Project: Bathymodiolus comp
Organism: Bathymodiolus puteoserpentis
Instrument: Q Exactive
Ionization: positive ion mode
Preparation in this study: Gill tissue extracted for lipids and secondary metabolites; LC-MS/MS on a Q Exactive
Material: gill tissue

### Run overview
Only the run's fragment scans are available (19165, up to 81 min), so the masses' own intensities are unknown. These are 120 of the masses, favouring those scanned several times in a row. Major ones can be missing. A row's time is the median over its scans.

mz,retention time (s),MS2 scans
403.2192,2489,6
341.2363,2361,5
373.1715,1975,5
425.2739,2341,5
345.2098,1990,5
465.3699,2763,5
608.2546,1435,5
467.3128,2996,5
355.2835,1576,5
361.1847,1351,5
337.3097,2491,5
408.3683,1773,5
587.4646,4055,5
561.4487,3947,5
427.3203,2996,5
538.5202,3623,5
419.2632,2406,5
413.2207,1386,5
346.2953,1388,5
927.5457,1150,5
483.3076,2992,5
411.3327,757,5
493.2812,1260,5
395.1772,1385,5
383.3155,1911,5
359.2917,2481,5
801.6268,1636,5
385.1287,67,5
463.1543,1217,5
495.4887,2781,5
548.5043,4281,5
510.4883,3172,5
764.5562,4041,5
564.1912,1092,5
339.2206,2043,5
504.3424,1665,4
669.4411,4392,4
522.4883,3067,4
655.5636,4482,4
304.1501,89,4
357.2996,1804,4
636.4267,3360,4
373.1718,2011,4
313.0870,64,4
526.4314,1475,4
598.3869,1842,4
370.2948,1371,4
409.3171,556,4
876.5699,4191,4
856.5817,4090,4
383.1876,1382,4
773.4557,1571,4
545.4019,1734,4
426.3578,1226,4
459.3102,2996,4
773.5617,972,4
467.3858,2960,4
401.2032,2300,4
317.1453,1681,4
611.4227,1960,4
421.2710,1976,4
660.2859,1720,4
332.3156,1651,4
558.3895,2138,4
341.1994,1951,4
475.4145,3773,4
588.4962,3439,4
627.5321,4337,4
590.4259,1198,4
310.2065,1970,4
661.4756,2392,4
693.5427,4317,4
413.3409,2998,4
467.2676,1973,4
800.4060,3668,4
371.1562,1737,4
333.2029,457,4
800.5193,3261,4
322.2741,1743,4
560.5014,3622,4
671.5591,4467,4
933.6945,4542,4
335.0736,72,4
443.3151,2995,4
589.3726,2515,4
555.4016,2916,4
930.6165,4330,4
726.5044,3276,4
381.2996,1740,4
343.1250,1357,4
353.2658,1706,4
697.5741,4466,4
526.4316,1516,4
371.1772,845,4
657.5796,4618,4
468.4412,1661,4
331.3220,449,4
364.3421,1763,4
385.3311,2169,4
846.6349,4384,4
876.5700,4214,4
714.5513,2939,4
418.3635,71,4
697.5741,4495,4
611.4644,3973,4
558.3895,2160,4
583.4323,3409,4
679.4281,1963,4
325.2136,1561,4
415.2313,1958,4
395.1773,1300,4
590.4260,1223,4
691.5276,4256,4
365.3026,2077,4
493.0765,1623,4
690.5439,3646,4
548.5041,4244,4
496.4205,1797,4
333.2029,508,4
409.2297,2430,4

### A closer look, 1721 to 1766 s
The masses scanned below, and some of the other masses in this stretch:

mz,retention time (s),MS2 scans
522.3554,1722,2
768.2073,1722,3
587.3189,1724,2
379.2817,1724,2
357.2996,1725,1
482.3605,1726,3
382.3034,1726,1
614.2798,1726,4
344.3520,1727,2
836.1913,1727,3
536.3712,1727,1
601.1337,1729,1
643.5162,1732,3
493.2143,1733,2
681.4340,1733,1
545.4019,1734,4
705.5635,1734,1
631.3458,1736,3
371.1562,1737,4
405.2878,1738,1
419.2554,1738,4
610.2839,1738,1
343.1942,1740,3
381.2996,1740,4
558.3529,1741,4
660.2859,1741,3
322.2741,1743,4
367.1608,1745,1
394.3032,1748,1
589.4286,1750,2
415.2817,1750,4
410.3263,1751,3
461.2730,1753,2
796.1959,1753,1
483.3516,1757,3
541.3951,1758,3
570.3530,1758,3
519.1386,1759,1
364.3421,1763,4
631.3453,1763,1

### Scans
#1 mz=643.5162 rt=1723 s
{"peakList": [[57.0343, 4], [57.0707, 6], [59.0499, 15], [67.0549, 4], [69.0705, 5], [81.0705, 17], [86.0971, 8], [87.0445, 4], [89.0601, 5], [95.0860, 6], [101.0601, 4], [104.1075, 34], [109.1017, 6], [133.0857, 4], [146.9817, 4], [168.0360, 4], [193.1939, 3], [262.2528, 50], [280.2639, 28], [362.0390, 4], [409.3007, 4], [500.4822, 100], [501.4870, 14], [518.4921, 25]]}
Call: Ion formula C36H72N2O5P+; adduct and structure open. Likely class: Sphingolipids.
Peak formulas, by exact mass:
- m/z 57.0707 C4H9+
- m/z 59.0499 C3H7O+
- m/z 69.0705 C5H9+
- m/z 81.0705 C6H9+
- m/z 86.0971 C5H12N+
- m/z 87.0445 C4H7O2+
- m/z 95.0860 C7H11+
- m/z 101.0601 C5H9O2+
- m/z 104.1075 C5H14NO+
- m/z 109.1017 C8H13+
- m/z 262.2528 C18H32N+
- m/z 280.2639 C18H34NO+

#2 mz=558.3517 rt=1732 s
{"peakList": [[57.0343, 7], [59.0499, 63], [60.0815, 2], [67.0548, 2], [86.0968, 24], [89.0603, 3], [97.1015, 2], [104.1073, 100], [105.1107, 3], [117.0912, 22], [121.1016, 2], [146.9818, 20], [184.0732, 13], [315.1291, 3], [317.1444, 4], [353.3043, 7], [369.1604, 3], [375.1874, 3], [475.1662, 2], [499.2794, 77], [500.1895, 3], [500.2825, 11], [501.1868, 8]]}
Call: Likely formula C27H54NO7P ([M+Na]+, ion C27H54NNaO7P+). Likely class: Glycerophospholipids.
Peak formulas, by exact mass:
- m/z 57.0343 C3H5O+
- m/z 59.0499 C3H7O+
- m/z 86.0968 C5H12N+
- m/z 104.1073 C5H14NO+
- m/z 117.0912 C6H13O2+
- m/z 146.9818 C2H5NaO4P+
- m/z 353.3043 C20H42NaO3+
- m/z 499.2794 C24H45NaO7P+ (loss of C3H9N)

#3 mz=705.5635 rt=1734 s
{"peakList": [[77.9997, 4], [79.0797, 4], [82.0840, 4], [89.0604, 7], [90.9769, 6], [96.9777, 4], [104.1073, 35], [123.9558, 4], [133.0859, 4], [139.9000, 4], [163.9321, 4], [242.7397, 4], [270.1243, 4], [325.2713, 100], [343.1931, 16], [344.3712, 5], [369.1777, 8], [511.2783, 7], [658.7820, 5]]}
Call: Fragments with one fitting formula: 104.1073 C5H14NO+, 89.0604 C4H9O2+. Possible markers: 104.1073 (choline). No confident formula. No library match.

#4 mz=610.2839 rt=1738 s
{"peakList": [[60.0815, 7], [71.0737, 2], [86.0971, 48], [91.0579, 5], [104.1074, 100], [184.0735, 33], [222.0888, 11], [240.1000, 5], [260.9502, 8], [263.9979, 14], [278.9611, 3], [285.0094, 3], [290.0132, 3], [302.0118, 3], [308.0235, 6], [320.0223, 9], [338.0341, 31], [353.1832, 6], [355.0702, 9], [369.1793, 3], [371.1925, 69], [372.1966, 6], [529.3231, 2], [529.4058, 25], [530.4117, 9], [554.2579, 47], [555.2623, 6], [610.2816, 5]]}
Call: Fragments with one fitting formula: 104.1074 C5H14NO+, 86.0971 C5H12N+, 60.0815 C3H10N+. Possible markers: 104.1074 (choline). No confident formula. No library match.

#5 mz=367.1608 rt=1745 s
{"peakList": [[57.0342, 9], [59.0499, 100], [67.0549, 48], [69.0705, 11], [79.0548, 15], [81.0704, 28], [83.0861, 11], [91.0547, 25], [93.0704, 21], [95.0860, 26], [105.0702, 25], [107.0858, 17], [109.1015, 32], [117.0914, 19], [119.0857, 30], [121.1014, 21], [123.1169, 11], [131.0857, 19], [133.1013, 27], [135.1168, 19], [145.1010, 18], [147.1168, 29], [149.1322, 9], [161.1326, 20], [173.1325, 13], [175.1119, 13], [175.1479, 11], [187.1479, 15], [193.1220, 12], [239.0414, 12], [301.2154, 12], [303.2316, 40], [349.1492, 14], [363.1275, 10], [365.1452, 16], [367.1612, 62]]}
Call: Fragments with one fitting formula: 161.1326 C12H17+, 147.1168 C11H15+, 135.1168 C10H15+, 133.1013 C10H13+, 131.0857 C10H11+, 123.1169 C9H15+, 121.1014 C9H13+, 119.0857 C9H11+, 117.0914 C6H13O2+, 109.1015 C8H13+, 107.0858 C8H11+, 105.0702 C8H9+, 95.0860 C7H11+, 93.0704 C7H9+, 91.0547 C7H7+, 83.0861 C6H11+, 81.0704 C6H9+, 79.0548 C6H7+, 69.0705 C5H9+, 67.0549 C5H7+, 57.0342 C3H5O+. Possible markers: 91.0547 (benzyl or tropylium). No confident formula. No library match.

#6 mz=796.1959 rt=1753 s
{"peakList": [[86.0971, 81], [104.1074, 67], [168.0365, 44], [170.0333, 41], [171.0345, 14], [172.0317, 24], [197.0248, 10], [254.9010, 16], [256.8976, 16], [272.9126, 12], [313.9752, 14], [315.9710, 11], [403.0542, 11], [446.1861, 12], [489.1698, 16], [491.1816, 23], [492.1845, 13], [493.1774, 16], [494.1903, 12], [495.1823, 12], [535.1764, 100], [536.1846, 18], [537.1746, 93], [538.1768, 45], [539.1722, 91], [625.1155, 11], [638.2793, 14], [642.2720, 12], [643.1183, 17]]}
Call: Fragments with one fitting formula: 104.1074 C5H14NO+, 86.0971 C5H12N+. Possible markers: 104.1074 (choline), 86.0971 (leucine or isoleucine immonium). No confident formula. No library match.

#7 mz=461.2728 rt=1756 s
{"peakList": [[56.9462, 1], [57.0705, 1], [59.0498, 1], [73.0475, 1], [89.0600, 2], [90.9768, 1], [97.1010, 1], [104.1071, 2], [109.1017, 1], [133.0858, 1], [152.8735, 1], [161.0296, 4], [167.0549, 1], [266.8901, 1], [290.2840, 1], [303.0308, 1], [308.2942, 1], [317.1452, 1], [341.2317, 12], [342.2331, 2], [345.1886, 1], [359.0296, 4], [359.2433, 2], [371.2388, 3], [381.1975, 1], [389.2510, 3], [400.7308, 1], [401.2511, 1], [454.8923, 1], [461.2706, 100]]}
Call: Fragments with one fitting formula: 133.0858 C6H13O3+, 109.1017 C8H13+, 104.1071 C5H14NO+, 97.1010 C7H13+, 89.0600 C4H9O2+, 59.0498 C3H7O+, 57.0705 C4H9+. No confident formula. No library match.

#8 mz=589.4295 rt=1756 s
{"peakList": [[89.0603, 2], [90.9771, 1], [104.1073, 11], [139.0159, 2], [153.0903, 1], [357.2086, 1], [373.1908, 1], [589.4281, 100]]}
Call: Best ion formula, uncertain: C30H62NaO9+. A better scan would help confirm this.

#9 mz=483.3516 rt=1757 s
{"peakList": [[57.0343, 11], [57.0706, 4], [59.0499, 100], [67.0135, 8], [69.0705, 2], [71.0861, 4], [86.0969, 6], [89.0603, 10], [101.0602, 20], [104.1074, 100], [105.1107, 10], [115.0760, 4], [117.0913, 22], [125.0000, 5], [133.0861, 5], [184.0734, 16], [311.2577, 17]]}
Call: Likely formula C24H50O9 ([M+H]+, ion C24H51O9+). Likely class: Organooxygen compounds.
Peak formulas, by exact mass:
- m/z 57.0343 C3H5O+
- m/z 59.0499 C3H7O+
- m/z 89.0603 C4H9O2+
- m/z 101.0602 C5H9O2+
- m/z 117.0913 C6H13O2+
- m/z 133.0861 C6H13O3+

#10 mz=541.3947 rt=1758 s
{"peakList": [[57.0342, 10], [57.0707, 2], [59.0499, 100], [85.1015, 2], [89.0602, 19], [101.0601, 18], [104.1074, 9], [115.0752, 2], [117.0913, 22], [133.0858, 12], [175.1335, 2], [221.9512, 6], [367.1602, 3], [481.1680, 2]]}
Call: [M+H]+ of C27H56O10; probably PPG (9), CC(O)COC(C)COC(C)COC(C)COC(C)COC(C)COC(C)COC(C)COC(C)CO or a near isomer. Likely class: Organooxygen compounds.
Peak formulas, by exact mass:
- m/z 57.0342 C3H5O+
- m/z 59.0499 C3H7O+
- m/z 89.0602 C4H9O2+
- m/z 101.0601 C5H9O2+
- m/z 117.0913 C6H13O2+
- m/z 133.0858 C6H13O3+
Structure candidates for C27H56O10 [M+H]+, most likely first:
- PPG (9), CC(O)COC(C)COC(C)COC(C)COC(C)COC(C)COC(C)COC(C)COC(C)CO (0.50)
- something else (0.50)

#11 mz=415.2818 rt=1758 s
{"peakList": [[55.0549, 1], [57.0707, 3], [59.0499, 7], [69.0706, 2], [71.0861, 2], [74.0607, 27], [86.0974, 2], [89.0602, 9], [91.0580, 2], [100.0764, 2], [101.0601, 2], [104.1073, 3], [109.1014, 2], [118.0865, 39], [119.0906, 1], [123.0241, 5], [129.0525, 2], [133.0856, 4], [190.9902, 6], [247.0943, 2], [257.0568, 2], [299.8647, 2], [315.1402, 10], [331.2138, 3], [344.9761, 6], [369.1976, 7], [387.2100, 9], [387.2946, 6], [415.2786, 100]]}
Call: Fragments with one fitting formula: 118.0865 C5H12NO2+, 109.1014 C8H13+, 104.1073 C5H14NO+, 101.0601 C5H9O2+, 89.0602 C4H9O2+, 74.0607 C3H8NO+. Possible markers: 89.0602 (polyethylene glycol unit). No confident formula. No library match.

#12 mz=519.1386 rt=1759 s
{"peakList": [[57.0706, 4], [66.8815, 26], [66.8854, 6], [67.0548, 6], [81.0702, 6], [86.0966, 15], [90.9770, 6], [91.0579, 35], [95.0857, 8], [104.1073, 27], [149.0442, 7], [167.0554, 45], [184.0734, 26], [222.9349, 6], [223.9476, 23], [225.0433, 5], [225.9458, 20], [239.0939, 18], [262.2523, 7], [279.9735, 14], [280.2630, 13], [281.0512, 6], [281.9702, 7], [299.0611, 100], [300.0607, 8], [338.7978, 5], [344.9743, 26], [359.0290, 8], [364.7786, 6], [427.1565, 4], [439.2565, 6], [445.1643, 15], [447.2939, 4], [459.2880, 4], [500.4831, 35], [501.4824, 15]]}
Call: Reads as metal adduct ion.

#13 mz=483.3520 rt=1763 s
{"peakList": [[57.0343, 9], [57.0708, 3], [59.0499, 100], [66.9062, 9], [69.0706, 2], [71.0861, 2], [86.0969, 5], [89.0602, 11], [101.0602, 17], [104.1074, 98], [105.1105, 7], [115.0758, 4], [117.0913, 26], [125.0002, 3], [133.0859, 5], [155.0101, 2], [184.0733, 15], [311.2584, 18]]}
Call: Likely formula C24H50O9 ([M+H]+, ion C24H51O9+). Likely class: Organooxygen compounds.
Peak formulas, by exact mass:
- m/z 57.0343 C3H5O+
- m/z 59.0499 C3H7O+
- m/z 89.0602 C4H9O2+
- m/z 101.0602 C5H9O2+
- m/z 115.0758 C6H11O2+
- m/z 117.0913 C6H13O2+
- m/z 133.0859 C6H13O3+

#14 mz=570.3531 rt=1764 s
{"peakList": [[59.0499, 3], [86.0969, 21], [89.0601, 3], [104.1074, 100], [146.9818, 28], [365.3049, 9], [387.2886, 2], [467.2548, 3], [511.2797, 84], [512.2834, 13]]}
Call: Tentatively the lipid LPC 20:2 (C28H54NO7P, [M+Na]+).
Peak formulas, by exact mass:
- m/z 86.0969 C5H12N+
- m/z 104.1074 C5H14NO+
- m/z 146.9818 C2H5NaO4P+
- m/z 511.2797 C25H45NaO7P+ (loss of C3H9N)

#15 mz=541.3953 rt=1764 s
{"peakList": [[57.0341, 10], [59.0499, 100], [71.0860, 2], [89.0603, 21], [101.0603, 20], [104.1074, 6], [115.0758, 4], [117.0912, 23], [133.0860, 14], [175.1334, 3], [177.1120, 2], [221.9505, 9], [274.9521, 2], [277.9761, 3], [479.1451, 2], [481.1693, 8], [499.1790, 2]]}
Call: [M+H]+ of C27H56O10; probably PPG (9), CC(O)COC(C)COC(C)COC(C)COC(C)COC(C)COC(C)COC(C)COC(C)CO or a near isomer. Likely class: Organooxygen compounds.
Peak formulas, by exact mass:
- m/z 57.0341 C3H5O+
- m/z 59.0499 C3H7O+
- m/z 89.0603 C4H9O2+
- m/z 101.0603 C5H9O2+
- m/z 117.0912 C6H13O2+
- m/z 133.0860 C6H13O3+
Structure candidates for C27H56O10 [M+H]+, most likely first:
- PPG (9), CC(O)COC(C)COC(C)COC(C)COC(C)COC(C)COC(C)COC(C)COC(C)CO (0.50)
- something else (0.50)

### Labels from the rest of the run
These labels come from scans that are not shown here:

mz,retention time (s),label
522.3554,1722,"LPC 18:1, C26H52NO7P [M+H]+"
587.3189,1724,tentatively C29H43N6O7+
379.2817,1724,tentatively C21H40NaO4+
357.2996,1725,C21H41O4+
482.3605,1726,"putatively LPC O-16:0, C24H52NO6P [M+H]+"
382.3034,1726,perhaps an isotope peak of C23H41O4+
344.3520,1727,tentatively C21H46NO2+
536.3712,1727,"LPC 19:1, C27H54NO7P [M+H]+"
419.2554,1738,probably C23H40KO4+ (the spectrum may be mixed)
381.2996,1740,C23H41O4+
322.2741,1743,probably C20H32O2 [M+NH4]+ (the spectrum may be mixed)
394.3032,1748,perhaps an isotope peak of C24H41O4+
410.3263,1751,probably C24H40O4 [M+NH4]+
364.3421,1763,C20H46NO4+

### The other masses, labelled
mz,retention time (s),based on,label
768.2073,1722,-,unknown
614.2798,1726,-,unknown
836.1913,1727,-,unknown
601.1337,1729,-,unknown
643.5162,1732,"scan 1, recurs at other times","C36H72N2O5P+ (perhaps background, or a peak's tail)"
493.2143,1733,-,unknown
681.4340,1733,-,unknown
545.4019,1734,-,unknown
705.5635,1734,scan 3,unknown
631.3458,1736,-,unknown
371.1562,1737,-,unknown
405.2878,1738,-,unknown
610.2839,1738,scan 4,unknown
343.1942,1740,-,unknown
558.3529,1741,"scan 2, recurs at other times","probably C27H54NO7P [M+Na]+ (perhaps background, or a peak's tail)"
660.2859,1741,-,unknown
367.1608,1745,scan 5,unknown
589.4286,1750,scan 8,tentatively C30H62NaO9+
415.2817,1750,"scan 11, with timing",probably [M+Na]+ of the molecule that gives 410.3263 (C24H40O4)
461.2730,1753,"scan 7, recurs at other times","unknown (perhaps background, or a peak's tail)"
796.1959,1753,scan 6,unknown
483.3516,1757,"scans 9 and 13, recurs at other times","probably C24H50O9 [M+H]+ (perhaps background, or a peak's tail)"
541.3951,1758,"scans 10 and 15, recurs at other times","likely PPG (9) or an isomer, C27H56O10 [M+H]+, usually a lab contaminant (perhaps background, or a peak's tail)"
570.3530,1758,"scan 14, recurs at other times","tentatively LPC 20:2, C28H54NO7P [M+Na]+ (perhaps background, or a peak's tail)"
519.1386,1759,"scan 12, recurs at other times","probably a metal adduct ion (perhaps background, or a peak's tail)"
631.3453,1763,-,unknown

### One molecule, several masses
- At 1751 s, 2 masses probably come from one molecule, C24H40O4: 410.3263 [M+NH4]+ and 415.2817 [M+Na]+.